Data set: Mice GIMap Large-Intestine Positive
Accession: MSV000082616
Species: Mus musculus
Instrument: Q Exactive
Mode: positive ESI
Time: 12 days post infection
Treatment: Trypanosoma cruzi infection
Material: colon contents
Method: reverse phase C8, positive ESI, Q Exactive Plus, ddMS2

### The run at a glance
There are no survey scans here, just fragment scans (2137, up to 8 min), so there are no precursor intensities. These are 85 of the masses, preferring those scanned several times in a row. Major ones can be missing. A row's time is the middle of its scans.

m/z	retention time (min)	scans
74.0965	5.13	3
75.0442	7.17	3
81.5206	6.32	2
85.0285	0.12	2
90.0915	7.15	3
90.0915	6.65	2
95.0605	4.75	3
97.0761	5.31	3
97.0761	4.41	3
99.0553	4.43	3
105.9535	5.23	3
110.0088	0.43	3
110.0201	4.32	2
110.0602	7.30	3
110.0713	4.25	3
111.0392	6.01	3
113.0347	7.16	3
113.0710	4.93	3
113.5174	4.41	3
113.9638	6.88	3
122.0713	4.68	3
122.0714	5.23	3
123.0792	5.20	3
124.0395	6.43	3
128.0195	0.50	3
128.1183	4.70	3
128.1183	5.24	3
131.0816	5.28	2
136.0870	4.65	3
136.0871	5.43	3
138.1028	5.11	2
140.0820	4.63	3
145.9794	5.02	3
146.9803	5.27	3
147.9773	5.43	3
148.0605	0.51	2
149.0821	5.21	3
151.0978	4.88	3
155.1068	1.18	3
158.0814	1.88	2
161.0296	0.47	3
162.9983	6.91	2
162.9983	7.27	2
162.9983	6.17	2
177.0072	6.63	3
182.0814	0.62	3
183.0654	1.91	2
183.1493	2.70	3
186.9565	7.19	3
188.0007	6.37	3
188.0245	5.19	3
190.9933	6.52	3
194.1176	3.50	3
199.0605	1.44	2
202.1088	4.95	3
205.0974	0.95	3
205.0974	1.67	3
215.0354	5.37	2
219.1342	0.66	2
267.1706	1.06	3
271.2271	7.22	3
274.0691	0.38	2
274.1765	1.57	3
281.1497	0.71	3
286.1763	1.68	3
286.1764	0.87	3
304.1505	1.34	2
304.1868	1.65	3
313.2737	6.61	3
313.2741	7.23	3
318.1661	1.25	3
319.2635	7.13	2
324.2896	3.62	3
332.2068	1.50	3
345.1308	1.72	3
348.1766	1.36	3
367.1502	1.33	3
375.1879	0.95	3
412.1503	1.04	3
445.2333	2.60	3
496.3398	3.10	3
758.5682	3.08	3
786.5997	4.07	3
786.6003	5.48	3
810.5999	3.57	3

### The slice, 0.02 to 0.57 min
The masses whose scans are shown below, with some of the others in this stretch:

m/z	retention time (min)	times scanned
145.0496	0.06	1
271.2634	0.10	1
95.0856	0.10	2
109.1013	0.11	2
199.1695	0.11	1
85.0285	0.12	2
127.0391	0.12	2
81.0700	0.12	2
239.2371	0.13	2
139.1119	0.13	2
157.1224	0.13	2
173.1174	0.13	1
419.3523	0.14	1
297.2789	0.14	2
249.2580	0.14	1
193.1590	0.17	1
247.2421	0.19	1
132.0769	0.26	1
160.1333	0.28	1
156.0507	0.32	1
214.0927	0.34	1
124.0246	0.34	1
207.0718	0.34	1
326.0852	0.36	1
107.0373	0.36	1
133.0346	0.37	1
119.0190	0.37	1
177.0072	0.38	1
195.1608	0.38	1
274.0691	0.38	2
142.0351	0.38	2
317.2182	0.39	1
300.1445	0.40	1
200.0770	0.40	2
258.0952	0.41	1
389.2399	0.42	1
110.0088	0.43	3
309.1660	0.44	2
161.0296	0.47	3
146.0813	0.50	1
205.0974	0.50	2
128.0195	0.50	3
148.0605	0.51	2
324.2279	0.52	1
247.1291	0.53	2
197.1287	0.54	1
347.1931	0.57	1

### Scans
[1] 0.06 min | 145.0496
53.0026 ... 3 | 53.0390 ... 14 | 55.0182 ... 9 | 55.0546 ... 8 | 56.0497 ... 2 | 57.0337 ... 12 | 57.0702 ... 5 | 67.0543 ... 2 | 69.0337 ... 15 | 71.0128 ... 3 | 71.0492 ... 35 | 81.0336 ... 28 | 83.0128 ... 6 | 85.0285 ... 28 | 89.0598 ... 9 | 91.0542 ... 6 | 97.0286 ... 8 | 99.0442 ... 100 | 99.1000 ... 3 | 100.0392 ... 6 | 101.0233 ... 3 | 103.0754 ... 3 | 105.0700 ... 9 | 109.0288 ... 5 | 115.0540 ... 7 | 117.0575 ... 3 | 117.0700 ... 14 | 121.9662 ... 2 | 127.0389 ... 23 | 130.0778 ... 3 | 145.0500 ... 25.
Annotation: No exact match. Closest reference: Monomethyl glutaric acid, COC(=O)CCCC(=O)O ([M+H-H2O]+ 129.0546), shifted by +15.9949 (+O). 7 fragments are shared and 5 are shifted. Ion formula C6H9O4+. The link is tentative.
Annotated peaks: 145.0500 = C6H9O4+ (precursor) | 127.0389 = C6H7O3+ (H2O lost) | 101.0233 = C4H5O3+ (C2H4O lost) | 99.0442 = C5H7O2+ (CH2O2 lost) | 97.0286 = C5H5O2+ (CH4O2 lost) | 85.0285 = C4H5O2+ (C2H4O2 lost) | 81.0336 = C5H5O+ (CH2O2 + H2O lost) | 71.0492 = C4H7O+ (C2H2O3 lost) | 71.0128 = C3H3O2+ (C3H6O2 lost) | 69.0337 = C4H5O+ (C2H4O3 lost) | 67.0543 = C5H7+ (CH2O4 lost) | 57.0337 = C3H5O+ (C3H4O3 lost) | 55.0546 = C4H7+ (C2H2O4 lost) | 55.0182 = C3H3O+ (C3H6O3 lost) | 53.0390 = C4H5+ (C2H4O4 lost)

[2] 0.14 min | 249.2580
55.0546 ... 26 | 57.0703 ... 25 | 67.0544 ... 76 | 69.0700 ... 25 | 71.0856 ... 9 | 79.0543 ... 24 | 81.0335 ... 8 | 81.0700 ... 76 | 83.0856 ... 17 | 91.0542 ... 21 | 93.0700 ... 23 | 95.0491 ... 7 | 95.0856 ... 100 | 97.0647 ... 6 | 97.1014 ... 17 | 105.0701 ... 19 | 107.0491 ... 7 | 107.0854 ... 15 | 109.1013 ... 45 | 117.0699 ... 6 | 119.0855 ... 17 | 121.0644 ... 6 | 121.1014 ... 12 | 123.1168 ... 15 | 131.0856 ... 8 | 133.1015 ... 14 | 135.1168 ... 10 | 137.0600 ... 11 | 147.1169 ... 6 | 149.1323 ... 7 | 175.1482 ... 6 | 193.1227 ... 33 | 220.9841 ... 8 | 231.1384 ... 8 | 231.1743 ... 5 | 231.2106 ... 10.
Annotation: Composition C18H33+; not identified further. (p = 1.00).
Annotated peaks: 149.1323 = C11H17+ | 135.1168 = C10H15+ | 123.1168 = C9H15+ | 121.1014 = C9H13+ | 109.1013 = C8H13+ | 107.0854 = C8H11+ | 97.1014 = C7H13+ | 95.0856 = C7H11+ | 93.0700 = C7H9+ | 83.0856 = C6H11+ | 81.0700 = C6H9+ | 79.0543 = C6H7+ | 71.0856 = C5H11+ | 69.0700 = C5H9+ | 67.0544 = C5H7+ | 57.0703 = C4H9+ | 55.0546 = C4H7+

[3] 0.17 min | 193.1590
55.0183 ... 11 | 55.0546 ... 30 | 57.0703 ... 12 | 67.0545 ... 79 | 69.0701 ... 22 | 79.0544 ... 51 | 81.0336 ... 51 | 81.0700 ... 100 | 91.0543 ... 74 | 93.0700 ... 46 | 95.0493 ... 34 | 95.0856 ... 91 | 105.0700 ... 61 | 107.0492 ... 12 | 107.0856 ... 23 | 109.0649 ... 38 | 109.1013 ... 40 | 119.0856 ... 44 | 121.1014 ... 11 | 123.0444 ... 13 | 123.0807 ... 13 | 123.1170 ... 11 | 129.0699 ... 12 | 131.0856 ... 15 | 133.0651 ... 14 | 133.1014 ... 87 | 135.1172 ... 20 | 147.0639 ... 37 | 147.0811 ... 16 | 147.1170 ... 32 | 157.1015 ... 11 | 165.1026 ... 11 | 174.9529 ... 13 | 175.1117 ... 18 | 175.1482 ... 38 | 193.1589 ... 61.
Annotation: Composition C13H21O+; not identified further. (p = 1.00).
Annotated peaks: 193.1589 = C13H21O+ (precursor) | 175.1482 = C13H19+ (H2O lost) | 147.1170 = C11H15+ (C2H6O lost) | 135.1172 = C10H15+ (C3H6O lost) | 133.1014 = C10H13+ (C3H8O lost) | 131.0856 = C10H11+ | 123.1170 = C9H15+ (C4H6O lost) | 123.0807 = C8H11O+ (C5H10 lost) | 121.1014 = C9H13+ (C4H8O lost) | 119.0856 = C9H11+ (C4H10O lost) | 109.1013 = C8H13+ (C5H8O lost) | 109.0649 = C7H9O+ (C6H12 lost) | 107.0856 = C8H11+ (C5H10O lost) | 107.0492 = C7H7O+ (C6H14 lost) | 105.0700 = C8H9+ (C5H12O lost) | 95.0856 = C7H11+ (C6H10O lost) | 95.0493 = C6H7O+ (C7H14 lost) | 93.0700 = C7H9+ | 91.0543 = C7H7+ | 81.0700 = C6H9+ | 81.0336 = C5H5O+ | 79.0544 = C6H7+ | 69.0701 = C5H9+ | 67.0545 = C5H7+ | 57.0703 = C4H9+ | 55.0546 = C4H7+ | 55.0183 = C3H3O+

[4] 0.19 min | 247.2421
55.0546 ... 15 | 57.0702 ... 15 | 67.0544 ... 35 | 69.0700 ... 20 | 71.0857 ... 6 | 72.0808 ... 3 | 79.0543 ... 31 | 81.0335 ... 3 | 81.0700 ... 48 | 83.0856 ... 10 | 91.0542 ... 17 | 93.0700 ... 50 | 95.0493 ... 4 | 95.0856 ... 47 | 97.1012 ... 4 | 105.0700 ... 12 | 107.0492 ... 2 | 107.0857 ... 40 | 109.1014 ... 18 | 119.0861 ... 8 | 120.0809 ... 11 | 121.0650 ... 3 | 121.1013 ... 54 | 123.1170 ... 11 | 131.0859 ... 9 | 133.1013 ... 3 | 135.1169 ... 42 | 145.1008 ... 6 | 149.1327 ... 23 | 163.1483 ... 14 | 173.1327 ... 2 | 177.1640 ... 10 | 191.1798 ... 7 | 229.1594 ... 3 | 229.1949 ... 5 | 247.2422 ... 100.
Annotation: Level 4: C18H31+.
Annotated peaks: 247.2422 = C18H31+ (precursor) | 191.1798 = C14H23+ (C4H8 lost) | 177.1640 = C13H21+ (C5H10 lost) | 163.1483 = C12H19+ (C6H12 lost) | 149.1327 = C11H17+ (C7H14 lost) | 135.1169 = C10H15+ | 133.1013 = C10H13+ | 123.1170 = C9H15+ | 121.1013 = C9H13+ | 119.0861 = C9H11+ | 109.1014 = C8H13+ | 107.0857 = C8H11+ | 105.0700 = C8H9+ | 97.1012 = C7H13+ | 95.0856 = C7H11+ | 93.0700 = C7H9+ | 91.0542 = C7H7+ | 83.0856 = C6H11+ | 81.0700 = C6H9+ | 79.0543 = C6H7+ | 71.0857 = C5H11+ | 69.0700 = C5H9+ | 67.0544 = C5H7+ | 57.0702 = C4H9+ | 55.0546 = C4H7+

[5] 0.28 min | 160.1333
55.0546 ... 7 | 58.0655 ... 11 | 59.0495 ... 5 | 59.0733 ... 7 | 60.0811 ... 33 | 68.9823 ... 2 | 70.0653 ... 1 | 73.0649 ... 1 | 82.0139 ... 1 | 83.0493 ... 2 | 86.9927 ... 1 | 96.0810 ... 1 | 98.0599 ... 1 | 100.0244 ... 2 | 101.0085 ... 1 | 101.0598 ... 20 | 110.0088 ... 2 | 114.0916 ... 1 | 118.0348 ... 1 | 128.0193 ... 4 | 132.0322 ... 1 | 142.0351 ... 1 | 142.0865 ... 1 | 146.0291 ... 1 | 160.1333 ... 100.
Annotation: Composition C8H18NO2+; not identified further. (p = 1.00).
Annotated peaks: 160.1333 = C8H18NO2+ (precursor) | 101.0598 = C5H9O2+ (C3H9N lost) | 83.0493 = C5H7O+ | 60.0811 = C3H10N+ | 59.0495 = C3H7O+ | 58.0655 = C3H8N+ | 55.0546 = C4H7+

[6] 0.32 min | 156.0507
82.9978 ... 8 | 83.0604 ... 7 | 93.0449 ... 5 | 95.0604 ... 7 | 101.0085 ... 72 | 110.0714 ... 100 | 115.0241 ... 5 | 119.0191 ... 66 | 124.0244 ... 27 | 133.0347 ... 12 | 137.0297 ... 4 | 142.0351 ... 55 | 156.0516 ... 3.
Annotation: Likely magnesium adduct ion: MgC5H10NO3+. (p = 0.67)

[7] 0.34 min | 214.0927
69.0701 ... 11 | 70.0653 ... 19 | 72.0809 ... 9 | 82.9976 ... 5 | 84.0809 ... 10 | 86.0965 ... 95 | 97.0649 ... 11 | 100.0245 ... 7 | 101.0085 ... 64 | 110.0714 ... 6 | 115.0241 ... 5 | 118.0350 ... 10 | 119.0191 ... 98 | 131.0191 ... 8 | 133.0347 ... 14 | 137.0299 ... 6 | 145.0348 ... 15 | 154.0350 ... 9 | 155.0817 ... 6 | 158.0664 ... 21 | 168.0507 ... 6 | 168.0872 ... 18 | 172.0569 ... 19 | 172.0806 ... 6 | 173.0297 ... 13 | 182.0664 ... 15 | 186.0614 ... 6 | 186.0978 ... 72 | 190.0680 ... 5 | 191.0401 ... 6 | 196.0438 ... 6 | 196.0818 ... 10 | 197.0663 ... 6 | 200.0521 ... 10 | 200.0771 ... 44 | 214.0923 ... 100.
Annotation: Precursor loses CO to 186.0978, CH4O to 182.0664, CH2O2 to 168.0872. Fragments with one fitting formula: 110.0714 C5H8N3+.

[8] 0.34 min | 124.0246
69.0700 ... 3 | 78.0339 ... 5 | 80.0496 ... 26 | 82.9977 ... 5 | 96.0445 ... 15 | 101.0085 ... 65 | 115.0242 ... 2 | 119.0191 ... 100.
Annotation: Likely magnesium adduct ion: MgC4H6NO2+. (p = 0.91)

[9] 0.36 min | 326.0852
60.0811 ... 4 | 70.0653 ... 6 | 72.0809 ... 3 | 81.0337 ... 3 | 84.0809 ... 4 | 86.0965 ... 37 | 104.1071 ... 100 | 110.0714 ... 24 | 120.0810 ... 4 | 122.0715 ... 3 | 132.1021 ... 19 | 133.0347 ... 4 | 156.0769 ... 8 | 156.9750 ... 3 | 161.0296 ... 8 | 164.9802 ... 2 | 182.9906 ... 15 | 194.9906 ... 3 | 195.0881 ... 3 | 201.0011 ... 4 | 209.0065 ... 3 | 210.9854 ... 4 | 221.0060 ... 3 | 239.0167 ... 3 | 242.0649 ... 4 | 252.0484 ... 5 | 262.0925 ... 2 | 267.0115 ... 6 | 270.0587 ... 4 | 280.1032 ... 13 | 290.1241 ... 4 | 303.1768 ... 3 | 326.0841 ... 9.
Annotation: Fragments with one fitting formula: 156.0769 C6H10N3O2+, 132.1021 C6H14NO2+, 110.0714 C5H8N3+, 104.1071 C5H14NO+, 86.0965 C5H12N+, 70.0653 C4H8N+. Often a marker: 110.0714 (histidine immonium), 104.1071 (choline), 86.0965 (leucine or isoleucine immonium); isomers are possible. Candidate ion formulas, none certain: C12H17NNaO8+ 0.17; C18H16NO3S+ 0.10.

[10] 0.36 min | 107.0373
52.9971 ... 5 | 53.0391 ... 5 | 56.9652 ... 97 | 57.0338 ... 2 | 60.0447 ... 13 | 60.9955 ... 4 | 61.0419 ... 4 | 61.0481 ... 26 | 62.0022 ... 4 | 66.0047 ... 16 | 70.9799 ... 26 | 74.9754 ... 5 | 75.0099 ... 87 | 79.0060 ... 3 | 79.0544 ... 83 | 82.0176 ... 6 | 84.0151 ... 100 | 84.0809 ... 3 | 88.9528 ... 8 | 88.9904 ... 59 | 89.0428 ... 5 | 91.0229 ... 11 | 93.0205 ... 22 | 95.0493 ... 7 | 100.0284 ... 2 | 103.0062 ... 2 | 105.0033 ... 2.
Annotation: Fragments with one fitting formula: 53.0391 C4H5+.

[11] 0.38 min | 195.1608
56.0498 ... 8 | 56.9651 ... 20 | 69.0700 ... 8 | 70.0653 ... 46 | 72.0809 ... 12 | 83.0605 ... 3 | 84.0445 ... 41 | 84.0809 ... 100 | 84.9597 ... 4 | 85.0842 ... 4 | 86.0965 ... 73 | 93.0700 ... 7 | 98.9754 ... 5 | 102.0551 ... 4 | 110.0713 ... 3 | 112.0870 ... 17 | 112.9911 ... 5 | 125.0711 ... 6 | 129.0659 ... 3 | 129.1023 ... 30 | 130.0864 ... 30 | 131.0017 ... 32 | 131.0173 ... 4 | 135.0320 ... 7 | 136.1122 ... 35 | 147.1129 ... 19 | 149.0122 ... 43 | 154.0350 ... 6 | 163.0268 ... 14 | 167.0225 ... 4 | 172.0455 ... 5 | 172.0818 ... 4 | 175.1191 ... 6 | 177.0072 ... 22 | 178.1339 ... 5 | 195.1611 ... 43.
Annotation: Best ion formula, uncertain: C10H19N4+. (p = 0.82).
Annotated peaks: 195.1611 = C10H19N4+ (precursor) | 178.1339 = C10H16N3+ (NH3 lost) | 136.1122 = C9H14N+ (CH5N3 lost) | 112.0870 = C5H10N3+ (C5H9N lost) | 93.0700 = C7H9+ | 86.0965 = C5H12N+ | 84.0809 = C5H10N+ | 72.0809 = C4H10N+ | 70.0653 = C4H8N+ | 69.0700 = C5H9+ | 56.0498 = C3H6N+

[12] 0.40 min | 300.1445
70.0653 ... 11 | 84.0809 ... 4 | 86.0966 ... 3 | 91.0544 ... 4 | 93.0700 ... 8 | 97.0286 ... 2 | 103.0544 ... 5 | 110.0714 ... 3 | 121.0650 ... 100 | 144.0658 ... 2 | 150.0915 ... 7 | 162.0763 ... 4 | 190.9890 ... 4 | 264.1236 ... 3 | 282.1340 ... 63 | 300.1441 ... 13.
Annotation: C14H22NO6+; most likely C14H21NO6 as [M+H]+. No structure assigned. (p = 0.96).
Possible structures for C14H21NO6 [M+H]+ (probability): Oc1ccc(CCNCC2(O)OCC(O)C(O)C2O)cc1 (in silico): 0.06 | OCC1OC(O)(CNCCc2ccc(O)cc2)C(O)C1O (in silico): 0.05 | none of these: 0.89
Annotated peaks: 300.1441 = C14H22NO6+ (precursor) | 282.1340 = C14H20NO5+ (H2O lost) | 162.0763 = C6H12NO4+ | 150.0915 = C9H12NO+ | 121.0650 = C8H9O+ | 103.0544 = C8H7+ | 93.0700 = C7H9+ | 84.0809 = C5H10N+ | 70.0653 = C4H8N+

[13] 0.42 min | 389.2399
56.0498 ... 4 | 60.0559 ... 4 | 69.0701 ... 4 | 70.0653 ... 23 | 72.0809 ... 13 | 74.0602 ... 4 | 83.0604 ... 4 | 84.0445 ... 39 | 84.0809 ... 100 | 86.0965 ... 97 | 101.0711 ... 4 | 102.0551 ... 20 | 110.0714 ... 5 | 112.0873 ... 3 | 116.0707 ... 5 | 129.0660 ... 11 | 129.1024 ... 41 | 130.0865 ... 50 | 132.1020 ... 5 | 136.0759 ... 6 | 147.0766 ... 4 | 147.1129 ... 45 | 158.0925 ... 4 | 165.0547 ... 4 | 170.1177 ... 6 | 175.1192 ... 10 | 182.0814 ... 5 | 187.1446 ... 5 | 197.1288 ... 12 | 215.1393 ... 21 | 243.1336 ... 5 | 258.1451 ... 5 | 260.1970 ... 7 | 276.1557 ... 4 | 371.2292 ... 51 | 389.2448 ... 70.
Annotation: Level 3: related to the [M+H]+ ion of glutaminylleucyllysine, CC(C)CC(NC(=O)C(N)CCC(N)=O)C(=O)NC(CCCCN)C(=O)O, with +O -HN (+0.9840 Da). 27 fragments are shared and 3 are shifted. Ion C17H33N4O6+, neutral C17H32N4O6. Likely change: NH replaced by O (such as amide to acid). The formula is firmer than the structure.
Annotated peaks: 371.2292 = C17H31N4O5+ (H2O lost) | 260.1970 = C12H26N3O3+ | 258.1451 = C11H20N3O4+ | 243.1336 = C11H19N2O4+ | 215.1393 = C10H19N2O3+ | 197.1288 = C10H17N2O2+ | 187.1446 = C9H19N2O2+ | 175.1192 = C6H15N4O2+ | 170.1177 = C9H16NO2+ | 158.0925 = C6H12N3O2+ | 147.1129 = C6H15N2O2+ | 147.0766 = C5H11N2O3+ | 130.0865 = C6H12NO2+ | 129.1024 = C6H13N2O+ | 129.0660 = C5H9N2O2+ | 116.0707 = C5H10NO2+ | 110.0714 = C5H8N3+ | 102.0551 = C4H8NO2+ | 101.0711 = C4H9N2O+ | 86.0965 = C5H12N+ | 84.0809 = C5H10N+ | 84.0445 = C4H6NO+ | 83.0604 = C4H7N2+ | 74.0602 = C3H8NO+ | 72.0809 = C4H10N+ | 70.0653 = C4H8N+

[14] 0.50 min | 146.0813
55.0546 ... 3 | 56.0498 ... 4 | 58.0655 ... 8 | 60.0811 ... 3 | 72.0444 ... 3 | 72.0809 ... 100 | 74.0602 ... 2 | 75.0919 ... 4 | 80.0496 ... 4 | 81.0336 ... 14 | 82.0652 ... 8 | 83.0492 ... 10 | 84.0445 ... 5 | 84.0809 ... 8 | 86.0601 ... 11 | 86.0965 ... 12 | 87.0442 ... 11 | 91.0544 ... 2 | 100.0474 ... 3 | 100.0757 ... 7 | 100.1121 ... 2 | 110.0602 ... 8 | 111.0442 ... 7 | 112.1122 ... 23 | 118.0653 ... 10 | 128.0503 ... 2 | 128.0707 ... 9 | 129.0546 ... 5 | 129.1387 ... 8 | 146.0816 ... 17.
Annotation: Best ion formula, uncertain: C6H12NO3+. (p = 0.75).
Annotated peaks: 146.0816 = C6H12NO3+ (precursor) | 129.0546 = C6H9O3+ (NH3 lost) | 128.0707 = C6H10NO2+ (H2O lost) | 111.0442 = C6H7O2+ (H2O + NH3 lost) | 110.0602 = C6H8NO+ (2 H2O lost) | 100.0757 = C5H10NO+ (CH2O2 lost) | 87.0442 = C4H7O2+ (C2H5NO lost) | 86.0601 = C4H8NO+ (C2H4O2 lost) | 84.0809 = C5H10N+ (CH2O3 lost) | 84.0445 = C4H6NO+ (C2H6O2 lost) | 83.0492 = C5H7O+ (CH5NO2 lost) | 82.0652 = C5H8N+ (CH2O2 + H2O lost) | 81.0336 = C5H5O+ | 80.0496 = C5H6N+ | 72.0809 = C4H10N+ (C2H2O3 lost) | 58.0655 = C3H8N+ (C3H4O3 lost) | 56.0498 = C3H6N+ (C3H6O3 lost)

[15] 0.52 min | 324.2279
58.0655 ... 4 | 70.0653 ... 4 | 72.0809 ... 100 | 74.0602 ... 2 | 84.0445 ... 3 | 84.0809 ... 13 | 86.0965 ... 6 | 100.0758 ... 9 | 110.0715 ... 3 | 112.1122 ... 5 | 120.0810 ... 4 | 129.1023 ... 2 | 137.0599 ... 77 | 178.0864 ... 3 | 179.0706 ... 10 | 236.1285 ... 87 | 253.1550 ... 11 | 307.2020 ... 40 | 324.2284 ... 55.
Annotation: C17H30N3O3+; most likely C17H29N3O3 as [M+H]+. No structure assigned. (p = 0.99). Likely class: Phenols.
Possible structures for C17H29N3O3 [M+H]+ (probability): COc1cc(CCC(=O)NCCCNCCCCN)ccc1O (in silico): 0.19 | COc1cc(CCC(=O)NCCCCNCCCN)ccc1O (in silico): 0.03 | none of these: 0.78
Annotated peaks: 324.2284 = C17H30N3O3+ (precursor) | 307.2020 = C17H27N2O3+ (NH3 lost) | 253.1550 = C13H21N2O3+ (C4H9N lost) | 236.1285 = C13H18NO3+ (C4H12N2 lost) | 179.0706 = C10H11O3+ | 137.0599 = C8H9O2+ | 120.0810 = C8H10N+ | 112.1122 = C7H14N+ | 100.0758 = C5H10NO+ | 86.0965 = C5H12N+ | 84.0809 = C5H10N+ | 72.0809 = C4H10N+ | 70.0653 = C4H8N+

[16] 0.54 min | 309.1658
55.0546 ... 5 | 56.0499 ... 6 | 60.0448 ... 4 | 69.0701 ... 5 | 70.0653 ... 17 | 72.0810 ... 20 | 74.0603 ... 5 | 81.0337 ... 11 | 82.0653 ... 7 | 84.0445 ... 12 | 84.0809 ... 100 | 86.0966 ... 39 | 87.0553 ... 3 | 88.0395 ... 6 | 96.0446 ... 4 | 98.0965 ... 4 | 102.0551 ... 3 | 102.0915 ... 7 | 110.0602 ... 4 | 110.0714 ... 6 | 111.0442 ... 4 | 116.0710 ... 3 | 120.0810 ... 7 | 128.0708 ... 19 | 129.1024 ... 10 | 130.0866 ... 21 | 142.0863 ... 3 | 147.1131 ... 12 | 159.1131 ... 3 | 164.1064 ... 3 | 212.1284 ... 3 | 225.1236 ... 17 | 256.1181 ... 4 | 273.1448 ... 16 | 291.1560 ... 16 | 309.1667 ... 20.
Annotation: C12H25N2O7+; most likely C12H24N2O7 as [M+H]+. No structure assigned. (p = 0.94). Likely class: Carboxylic acids and derivatives.
Possible structures for C12H24N2O7 [M+H]+ (probability): fructosyl-lysine, NC(CCCCNCC(=O)C(O)C(O)C(O)CO)C(=O)O: 0.23 | NCCCCC(NCC(=O)C(O)C(O)C(O)CO)C(=O)O: 0.11 | NCCCCC(NCC1(O)OC(CO)C(O)C1O)C(=O)O: 0.04 | NCCCCC(NCC1(O)OCC(O)C(O)C1O)C(=O)O: 0.04 | none of these: 0.58
Annotated peaks: 309.1667 = C12H25N2O7+ (precursor) | 291.1560 = C12H23N2O6+ (H2O lost) | 273.1448 = C12H21N2O5+ (2 H2O lost) | 225.1236 = C11H17N2O3+ | 147.1131 = C6H15N2O2+ | 130.0866 = C6H12NO2+ | 129.1024 = C6H13N2O+ | 128.0708 = C6H10NO2+ | 120.0810 = C8H10N+ | 111.0442 = C6H7O2+ | 102.0915 = C5H12NO+ | 88.0395 = C3H6NO2+ | 86.0966 = C5H12N+ | 84.0809 = C5H10N+ | 84.0445 = C4H6NO+ | 82.0653 = C5H8N+ | 81.0337 = C5H5O+ | 74.0603 = C3H8NO+ | 72.0810 = C4H10N+ | 70.0653 = C4H8N+ | 69.0701 = C5H9+ | 56.0499 = C3H6N+ | 55.0546 = C4H7+

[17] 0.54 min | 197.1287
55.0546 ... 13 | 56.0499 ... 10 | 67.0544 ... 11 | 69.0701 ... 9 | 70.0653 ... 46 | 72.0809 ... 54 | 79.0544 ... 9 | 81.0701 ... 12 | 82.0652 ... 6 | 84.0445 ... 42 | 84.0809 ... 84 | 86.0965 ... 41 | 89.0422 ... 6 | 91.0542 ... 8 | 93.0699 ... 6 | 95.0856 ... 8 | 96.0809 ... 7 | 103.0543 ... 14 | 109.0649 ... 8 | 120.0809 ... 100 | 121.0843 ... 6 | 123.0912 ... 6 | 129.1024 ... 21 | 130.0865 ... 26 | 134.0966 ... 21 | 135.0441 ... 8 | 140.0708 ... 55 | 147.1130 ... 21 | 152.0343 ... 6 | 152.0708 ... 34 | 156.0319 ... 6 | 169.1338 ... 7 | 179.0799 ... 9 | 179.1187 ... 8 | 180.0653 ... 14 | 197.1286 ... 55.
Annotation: Best ion formula, uncertain: C10H17N2O2+. (p = 0.75).
Annotated peaks: 197.1286 = C10H17N2O2+ (precursor) | 179.1187 = C10H15N2O+ (H2O lost) | 169.1338 = C9H17N2O+ (CO lost) | 152.0708 = C8H10NO2+ (C2H7N lost) | 147.1130 = C6H15N2O2+ (C4H2 lost) | 140.0708 = C7H10NO2+ (C3H7N lost) | 134.0966 = C9H12N+ (CH5NO2 lost) | 130.0865 = C6H12NO2+ (C4H5N lost) | 129.1024 = C6H13N2O+ (C4H4O lost) | 123.0912 = C7H11N2+ (C3H6O2 lost) | 120.0809 = C8H10N+ (C2H7NO2 lost) | 109.0649 = C7H9O+ (C3H8N2O lost) | 103.0543 = C8H7+ | 96.0809 = C6H10N+ | 95.0856 = C7H11+ | 93.0699 = C7H9+ | 91.0542 = C7H7+ | 86.0965 = C5H12N+ | 84.0809 = C5H10N+ | 84.0445 = C4H6NO+ | 82.0652 = C5H8N+ | 81.0701 = C6H9+ | 79.0544 = C6H7+ | 72.0809 = C4H10N+ | 70.0653 = C4H8N+ | 69.0701 = C5H9+ | 67.0544 = C5H7+ | 56.0499 = C3H6N+ | 55.0546 = C4H7+

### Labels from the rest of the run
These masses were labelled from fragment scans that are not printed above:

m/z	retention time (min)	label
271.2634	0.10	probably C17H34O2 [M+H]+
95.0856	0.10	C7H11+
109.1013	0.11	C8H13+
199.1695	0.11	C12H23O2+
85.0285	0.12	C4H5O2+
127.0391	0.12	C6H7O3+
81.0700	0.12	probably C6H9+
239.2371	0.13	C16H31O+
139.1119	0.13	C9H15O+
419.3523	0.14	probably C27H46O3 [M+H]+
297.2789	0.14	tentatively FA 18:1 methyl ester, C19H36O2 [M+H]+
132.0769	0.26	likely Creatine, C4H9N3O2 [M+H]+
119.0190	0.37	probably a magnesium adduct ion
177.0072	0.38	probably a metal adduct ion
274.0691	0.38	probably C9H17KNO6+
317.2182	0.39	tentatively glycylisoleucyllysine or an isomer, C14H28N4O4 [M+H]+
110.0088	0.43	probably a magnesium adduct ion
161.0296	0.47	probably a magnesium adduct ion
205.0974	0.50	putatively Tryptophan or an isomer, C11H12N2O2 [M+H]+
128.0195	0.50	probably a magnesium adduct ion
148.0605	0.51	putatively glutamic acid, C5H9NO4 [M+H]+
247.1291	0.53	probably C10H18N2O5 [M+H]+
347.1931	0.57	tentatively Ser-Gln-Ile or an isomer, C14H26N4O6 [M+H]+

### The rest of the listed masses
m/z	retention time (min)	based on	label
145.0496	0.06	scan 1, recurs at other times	C6H9O4+ (perhaps background, or a peak's tail)
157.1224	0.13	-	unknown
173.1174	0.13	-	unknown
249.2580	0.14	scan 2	C18H33+
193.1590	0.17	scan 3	C13H21O+
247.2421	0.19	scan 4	C18H31+
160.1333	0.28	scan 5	C8H18NO2+
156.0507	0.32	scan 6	probably a magnesium adduct ion
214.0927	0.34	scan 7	unknown
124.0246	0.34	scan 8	probably a magnesium adduct ion
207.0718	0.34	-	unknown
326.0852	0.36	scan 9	unknown
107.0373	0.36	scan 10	unknown
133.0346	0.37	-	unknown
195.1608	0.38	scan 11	tentatively C10H19N4+
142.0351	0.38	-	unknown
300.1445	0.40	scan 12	probably C14H21NO6 [M+H]+
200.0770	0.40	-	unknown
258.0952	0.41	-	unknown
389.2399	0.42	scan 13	probably C17H32N4O6 [M+H]+
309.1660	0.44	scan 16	probably C12H24N2O7 [M+H]+
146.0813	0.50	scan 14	tentatively C6H12NO3+
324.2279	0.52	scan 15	probably C17H29N3O3 [M+H]+
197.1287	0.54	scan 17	tentatively C10H17N2O2+